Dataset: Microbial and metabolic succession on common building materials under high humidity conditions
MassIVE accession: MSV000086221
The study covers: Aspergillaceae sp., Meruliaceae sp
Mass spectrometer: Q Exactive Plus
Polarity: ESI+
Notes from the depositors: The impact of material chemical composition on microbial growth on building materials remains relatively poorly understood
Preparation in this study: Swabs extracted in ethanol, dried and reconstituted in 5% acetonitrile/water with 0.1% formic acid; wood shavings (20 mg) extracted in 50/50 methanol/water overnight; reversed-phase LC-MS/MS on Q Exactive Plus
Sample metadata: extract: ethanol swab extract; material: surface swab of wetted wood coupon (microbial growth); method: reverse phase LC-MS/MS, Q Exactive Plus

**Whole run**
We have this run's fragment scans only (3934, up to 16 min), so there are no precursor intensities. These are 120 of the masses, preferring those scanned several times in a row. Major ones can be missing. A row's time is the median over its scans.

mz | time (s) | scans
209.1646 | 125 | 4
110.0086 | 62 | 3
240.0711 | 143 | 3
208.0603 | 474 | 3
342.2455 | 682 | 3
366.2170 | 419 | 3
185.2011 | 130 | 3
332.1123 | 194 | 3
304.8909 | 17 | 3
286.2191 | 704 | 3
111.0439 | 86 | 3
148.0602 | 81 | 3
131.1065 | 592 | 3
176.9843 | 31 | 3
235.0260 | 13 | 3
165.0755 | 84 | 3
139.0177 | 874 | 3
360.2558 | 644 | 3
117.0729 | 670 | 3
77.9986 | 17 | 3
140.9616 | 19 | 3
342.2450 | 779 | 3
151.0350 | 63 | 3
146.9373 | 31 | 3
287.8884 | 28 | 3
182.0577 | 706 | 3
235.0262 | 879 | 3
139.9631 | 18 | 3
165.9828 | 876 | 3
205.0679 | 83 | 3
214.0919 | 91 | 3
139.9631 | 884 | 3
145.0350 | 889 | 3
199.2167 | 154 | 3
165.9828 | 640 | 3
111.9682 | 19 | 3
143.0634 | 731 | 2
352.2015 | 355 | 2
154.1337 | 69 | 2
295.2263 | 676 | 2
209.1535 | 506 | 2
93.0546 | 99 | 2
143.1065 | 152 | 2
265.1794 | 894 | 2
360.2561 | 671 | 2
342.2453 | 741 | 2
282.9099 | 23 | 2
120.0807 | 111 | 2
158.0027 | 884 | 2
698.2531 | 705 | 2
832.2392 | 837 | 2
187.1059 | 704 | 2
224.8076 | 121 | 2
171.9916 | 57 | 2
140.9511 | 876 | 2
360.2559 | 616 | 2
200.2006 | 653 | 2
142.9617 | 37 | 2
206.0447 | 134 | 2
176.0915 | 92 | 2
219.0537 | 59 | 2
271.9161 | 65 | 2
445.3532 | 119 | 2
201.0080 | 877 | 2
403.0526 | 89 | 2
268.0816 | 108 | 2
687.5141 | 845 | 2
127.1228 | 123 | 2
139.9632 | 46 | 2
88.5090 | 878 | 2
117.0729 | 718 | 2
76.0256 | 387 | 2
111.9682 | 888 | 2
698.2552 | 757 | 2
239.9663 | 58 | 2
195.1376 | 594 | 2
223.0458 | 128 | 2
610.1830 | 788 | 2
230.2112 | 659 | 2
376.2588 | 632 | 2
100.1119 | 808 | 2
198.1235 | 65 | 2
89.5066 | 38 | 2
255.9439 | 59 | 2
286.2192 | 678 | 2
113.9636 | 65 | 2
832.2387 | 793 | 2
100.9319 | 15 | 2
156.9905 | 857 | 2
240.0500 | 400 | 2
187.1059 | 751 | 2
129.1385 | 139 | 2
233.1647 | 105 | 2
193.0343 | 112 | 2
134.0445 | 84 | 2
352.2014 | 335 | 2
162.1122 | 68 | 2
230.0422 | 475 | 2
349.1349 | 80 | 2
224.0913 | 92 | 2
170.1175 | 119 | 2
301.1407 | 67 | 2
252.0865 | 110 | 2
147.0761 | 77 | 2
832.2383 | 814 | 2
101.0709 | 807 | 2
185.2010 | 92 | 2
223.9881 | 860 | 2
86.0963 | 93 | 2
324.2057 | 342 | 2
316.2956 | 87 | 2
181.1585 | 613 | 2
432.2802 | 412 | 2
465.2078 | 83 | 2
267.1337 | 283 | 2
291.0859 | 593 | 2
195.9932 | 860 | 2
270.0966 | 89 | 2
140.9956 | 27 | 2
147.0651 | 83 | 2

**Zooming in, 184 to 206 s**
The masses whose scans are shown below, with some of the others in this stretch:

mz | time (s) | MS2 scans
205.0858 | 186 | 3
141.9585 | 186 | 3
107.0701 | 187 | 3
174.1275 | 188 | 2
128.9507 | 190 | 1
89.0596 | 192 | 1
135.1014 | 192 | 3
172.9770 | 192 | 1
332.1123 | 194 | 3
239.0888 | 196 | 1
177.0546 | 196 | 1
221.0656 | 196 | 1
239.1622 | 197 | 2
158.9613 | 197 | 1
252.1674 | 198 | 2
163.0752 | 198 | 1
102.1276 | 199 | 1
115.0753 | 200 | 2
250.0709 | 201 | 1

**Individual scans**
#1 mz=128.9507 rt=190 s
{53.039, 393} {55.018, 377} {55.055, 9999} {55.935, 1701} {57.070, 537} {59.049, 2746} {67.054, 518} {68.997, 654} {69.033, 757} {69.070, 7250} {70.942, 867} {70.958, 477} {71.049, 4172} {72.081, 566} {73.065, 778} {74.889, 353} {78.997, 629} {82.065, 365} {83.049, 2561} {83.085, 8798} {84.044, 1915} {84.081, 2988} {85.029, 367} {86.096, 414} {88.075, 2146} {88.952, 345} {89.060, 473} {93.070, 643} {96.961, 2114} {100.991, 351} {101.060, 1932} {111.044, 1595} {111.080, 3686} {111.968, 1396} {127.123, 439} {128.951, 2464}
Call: No formula scored well. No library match.

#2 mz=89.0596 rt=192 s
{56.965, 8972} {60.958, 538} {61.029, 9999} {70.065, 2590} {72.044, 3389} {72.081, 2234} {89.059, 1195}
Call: Neutral losses: C2H4 to 61.029. Small ions: 61.029 C2H5O2+. No formula scored well. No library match.

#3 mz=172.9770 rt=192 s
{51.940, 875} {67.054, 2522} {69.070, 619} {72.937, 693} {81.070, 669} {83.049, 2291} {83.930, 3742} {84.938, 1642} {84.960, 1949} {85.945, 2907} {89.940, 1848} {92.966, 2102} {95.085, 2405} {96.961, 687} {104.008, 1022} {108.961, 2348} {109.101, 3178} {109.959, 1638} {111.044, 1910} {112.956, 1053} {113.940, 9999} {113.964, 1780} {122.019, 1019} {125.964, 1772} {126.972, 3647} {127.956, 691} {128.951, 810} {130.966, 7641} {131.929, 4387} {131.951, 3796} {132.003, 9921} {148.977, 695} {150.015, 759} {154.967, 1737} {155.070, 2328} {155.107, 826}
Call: Likely iron adduct ion: FeC4H7NO3+. Confidence 0.96.

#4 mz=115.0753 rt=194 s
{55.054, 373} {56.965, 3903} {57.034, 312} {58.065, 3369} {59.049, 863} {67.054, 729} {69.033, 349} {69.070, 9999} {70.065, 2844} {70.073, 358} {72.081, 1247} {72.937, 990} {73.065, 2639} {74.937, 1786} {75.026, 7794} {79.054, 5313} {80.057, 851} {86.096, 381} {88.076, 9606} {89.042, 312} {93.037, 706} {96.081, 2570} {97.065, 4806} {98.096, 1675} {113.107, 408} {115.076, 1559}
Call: Neutral losses: H2O to 97.065, 2 H2O to 79.054, C2H2O to 73.065, CH2O2 to 69.070. Small ions: 97.065 C6H9O+, 73.065 C4H9O+, 70.065 C4H8N+, 69.070 C5H9+, 67.054 C5H7+, 59.049 C3H7O+, 58.065 C3H8N+. Commonly read as 70.065 (proline immonium), though other structures fit. No formula scored well. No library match.

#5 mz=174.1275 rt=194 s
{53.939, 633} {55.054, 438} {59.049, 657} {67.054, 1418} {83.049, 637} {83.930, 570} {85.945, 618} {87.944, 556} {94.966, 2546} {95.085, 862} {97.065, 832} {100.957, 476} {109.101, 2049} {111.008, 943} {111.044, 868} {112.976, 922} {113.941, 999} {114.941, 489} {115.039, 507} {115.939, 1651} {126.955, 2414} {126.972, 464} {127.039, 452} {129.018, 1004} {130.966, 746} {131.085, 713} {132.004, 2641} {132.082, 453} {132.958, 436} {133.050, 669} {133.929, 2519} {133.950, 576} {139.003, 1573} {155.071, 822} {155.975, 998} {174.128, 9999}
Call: Best ion formula, uncertain: C12H16N+. This scan alone may not settle the call.

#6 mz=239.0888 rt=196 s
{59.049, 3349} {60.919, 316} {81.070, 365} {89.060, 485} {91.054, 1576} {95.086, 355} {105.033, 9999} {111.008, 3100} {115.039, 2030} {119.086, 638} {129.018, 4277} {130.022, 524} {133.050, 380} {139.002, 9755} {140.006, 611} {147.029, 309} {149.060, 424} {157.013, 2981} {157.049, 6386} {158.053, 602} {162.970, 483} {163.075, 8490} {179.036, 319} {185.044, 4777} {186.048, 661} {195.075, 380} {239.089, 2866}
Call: Tentatively Lactone G (AA-DEG), O=C1CCCCC(=O)OCCOCCO1 (C10H16O5, [M+Na]+). This ion alone may not settle the call. Confidence 0.58.
Peak formulas, by exact mass: 239.089: C10H16NaO5+ (precursor); 163.075: C10H11O2+; 157.049: C7H9O4+ (C3H7NaO lost); 149.060: C9H9O2+; 129.018: C5H5O4+ (C5H11NaO lost); 119.086: C9H11+; 115.039: C5H7O3+ (C5H9NaO2 lost); 111.008: C5H3O3+; 105.033: C7H5O+; 91.054: C7H7+; 89.060: C4H9O2+ (C6H7NaO3 lost); 59.049: C3H7O+ (C7H9NaO4 lost)

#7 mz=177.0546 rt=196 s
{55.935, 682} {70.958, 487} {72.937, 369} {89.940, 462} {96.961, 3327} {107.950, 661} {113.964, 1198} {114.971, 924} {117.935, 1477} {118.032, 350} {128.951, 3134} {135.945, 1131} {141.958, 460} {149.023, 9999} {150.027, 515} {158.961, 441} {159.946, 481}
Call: Tentatively Monoethyl phthalate, CCOC(=O)c1ccccc1C(=O)O (C10H10O4, [M+H-H2O]+). Some main peaks are unassigned, so the spectrum may be mixed.

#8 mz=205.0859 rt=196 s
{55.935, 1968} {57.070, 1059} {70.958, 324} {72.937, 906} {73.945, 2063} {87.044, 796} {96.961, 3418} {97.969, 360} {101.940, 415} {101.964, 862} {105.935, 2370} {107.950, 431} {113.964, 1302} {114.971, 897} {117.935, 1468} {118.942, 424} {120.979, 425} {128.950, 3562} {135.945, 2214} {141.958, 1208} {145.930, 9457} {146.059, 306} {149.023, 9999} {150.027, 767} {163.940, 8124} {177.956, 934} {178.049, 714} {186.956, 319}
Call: Tentatively Monobutyl phthalate, CCCCOC(=O)c1ccccc1C(=O)O or a related isomer (C12H14O4, [M+H-H2O]+). Some main peaks are unassigned, so the spectrum may be mixed.

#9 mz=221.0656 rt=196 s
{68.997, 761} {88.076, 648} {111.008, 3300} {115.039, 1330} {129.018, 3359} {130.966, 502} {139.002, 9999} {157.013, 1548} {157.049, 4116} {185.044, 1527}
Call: Likely formula C8H12O7 ([M+H]+, ion C8H13O7+). Confidence 0.97. Likely class: Carboxylic acids and derivatives.
Peak formulas, by exact mass: 185.044: C8H9O5+ (2 H2O lost); 157.049: C7H9O4+ (CH2O2 + H2O lost); 157.013: C6H5O5+; 129.018: C5H5O4+ (C3H8O3 lost); 115.039: C5H7O3+ (C3H6O4 lost); 111.008: C5H3O3+; 68.997: C3HO2+ (C5H12O5 lost)
Candidates for C8H12O7 [M+H]+, with the chance of each: 2-(2-ethoxy-2-oxoethyl)-2-hydroxybutanedioic acid, CCOC(=O)CC(O)(CC(=O)O)C(=O)O: 0.40; Citronensauredimethylester, COC(=O)CC(O)(CC(=O)OC)C(=O)O: 0.04; 3-ethoxycarbonyl-3-hydroxypentanedioic acid, CCOC(=O)C(O)(CC(=O)O)CC(=O)O: 0.03; not listed: 0.53

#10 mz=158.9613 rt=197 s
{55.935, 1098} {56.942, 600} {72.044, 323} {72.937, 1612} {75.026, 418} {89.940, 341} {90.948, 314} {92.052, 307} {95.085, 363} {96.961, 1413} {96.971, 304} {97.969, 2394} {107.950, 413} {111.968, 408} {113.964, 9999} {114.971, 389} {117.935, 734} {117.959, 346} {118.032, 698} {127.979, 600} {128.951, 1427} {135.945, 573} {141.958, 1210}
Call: Reads as salt cluster ion. Confidence 0.80.

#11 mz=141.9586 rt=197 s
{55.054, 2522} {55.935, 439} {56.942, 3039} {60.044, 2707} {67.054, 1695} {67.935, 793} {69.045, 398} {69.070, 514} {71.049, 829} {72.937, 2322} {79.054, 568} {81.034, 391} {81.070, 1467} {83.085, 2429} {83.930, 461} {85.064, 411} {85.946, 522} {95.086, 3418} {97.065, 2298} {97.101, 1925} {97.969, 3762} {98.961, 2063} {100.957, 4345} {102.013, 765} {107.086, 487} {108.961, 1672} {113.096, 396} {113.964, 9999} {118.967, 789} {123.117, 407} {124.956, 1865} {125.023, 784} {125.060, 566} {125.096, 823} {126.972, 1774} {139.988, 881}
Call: Likely iron adduct ion: FeC3H4NO2+. Confidence 0.97.

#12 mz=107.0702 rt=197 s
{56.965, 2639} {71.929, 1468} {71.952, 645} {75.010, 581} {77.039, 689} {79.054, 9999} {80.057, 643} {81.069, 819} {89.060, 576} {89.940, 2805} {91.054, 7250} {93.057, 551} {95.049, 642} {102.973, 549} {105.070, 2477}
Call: The ion is C4H11O3+. Some main peaks are unassigned, so the spectrum may be mixed.

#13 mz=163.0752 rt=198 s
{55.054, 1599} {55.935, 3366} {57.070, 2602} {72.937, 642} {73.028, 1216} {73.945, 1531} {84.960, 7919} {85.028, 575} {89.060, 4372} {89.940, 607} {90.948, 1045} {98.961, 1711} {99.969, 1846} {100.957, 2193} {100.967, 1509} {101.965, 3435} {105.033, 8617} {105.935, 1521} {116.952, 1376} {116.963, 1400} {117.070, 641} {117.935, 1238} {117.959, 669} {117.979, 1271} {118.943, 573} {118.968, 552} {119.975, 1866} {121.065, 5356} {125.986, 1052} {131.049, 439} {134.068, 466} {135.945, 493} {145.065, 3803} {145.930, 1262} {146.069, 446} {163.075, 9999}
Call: Likely formula C10H10O2 ([M+H]+, ion C10H11O2+).

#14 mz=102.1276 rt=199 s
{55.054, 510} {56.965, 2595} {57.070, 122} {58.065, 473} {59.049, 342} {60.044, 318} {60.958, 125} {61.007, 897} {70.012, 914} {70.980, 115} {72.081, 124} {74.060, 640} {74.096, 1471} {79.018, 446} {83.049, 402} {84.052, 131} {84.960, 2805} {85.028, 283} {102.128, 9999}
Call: The ion is C6H16N+.

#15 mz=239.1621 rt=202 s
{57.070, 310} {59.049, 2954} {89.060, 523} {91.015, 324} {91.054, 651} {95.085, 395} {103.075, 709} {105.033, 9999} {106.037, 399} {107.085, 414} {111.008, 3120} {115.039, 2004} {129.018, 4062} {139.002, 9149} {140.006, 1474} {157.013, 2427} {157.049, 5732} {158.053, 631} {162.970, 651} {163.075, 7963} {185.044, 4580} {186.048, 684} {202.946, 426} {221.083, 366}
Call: Small ions: 115.039 C5H7O3+, 103.075 C5H11O2+, 89.060 C4H9O2+, 59.049 C3H7O+. No formula scored well. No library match.

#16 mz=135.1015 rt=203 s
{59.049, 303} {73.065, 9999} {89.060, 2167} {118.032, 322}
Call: [M+H]+ of C6H14O3, probably 2-(2-Ethoxyethoxy)ethanol, CCOCCOCCO. Confidence 0.80. Likely class: Organooxygen compounds.
Peak formulas, by exact mass: 89.060: C4H9O2+ (C2H6O lost); 73.065: C4H9O+ (piece *CCOCC)
Candidates for C6H14O3 [M+H]+, with the chance of each: 2-(2-Ethoxyethoxy)ethanol, CCOCCOCCO: 0.80; not listed: 0.20

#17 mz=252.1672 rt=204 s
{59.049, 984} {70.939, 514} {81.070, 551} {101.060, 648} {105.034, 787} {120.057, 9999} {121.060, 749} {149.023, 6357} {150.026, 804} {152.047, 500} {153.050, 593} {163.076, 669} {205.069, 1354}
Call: Small ions: 81.070 C6H9+, 59.049 C3H7O+. No formula scored well. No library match.

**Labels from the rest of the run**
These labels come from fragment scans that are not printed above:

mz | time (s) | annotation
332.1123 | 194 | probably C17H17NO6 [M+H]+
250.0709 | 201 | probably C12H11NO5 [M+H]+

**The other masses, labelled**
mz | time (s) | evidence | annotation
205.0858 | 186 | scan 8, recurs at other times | tentatively Monobutyl phthalate or an isomer, C12H14O4 [M+H-H2O]+ (the spectrum may be mixed), usually a lab contaminant (perhaps background, or a peak's tail)
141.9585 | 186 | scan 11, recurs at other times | probably an iron adduct ion (perhaps background, or a peak's tail)
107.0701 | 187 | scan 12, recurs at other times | probably C4H11O3+ (the spectrum may be mixed) (perhaps background, or a peak's tail)
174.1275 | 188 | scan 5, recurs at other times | tentatively C12H16N+ (perhaps background, or a peak's tail)
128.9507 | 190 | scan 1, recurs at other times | unlabelled (perhaps background, or a peak's tail)
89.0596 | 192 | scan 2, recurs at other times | unlabelled (perhaps background, or a peak's tail)
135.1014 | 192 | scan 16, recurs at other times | likely 2-(2-Ethoxyethoxy)ethanol, C6H14O3 [M+H]+, usually a lab contaminant (perhaps background, or a peak's tail)
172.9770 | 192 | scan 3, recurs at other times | probably an iron adduct ion (perhaps background, or a peak's tail)
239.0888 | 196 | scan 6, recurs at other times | tentatively Lactone G (AA-DEG), C10H16O5 [M+Na]+, usually a lab contaminant (perhaps background, or a peak's tail)
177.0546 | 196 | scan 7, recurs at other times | tentatively Monoethyl phthalate, C10H10O4 [M+H-H2O]+ (the spectrum may be mixed), usually a lab contaminant (perhaps background, or a peak's tail)
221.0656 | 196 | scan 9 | probably C8H12O7 [M+H]+
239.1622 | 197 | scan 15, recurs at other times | unlabelled (perhaps background, or a peak's tail)
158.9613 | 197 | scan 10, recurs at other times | probably a salt cluster ion (perhaps background, or a peak's tail)
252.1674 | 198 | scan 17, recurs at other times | unlabelled (perhaps background, or a peak's tail)
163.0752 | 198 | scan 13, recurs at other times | probably C10H10O2 [M+H]+ (perhaps background, or a peak's tail)
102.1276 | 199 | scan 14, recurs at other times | probably C6H16N+ (perhaps background, or a peak's tail)
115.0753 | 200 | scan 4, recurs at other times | unlabelled (perhaps background, or a peak's tail)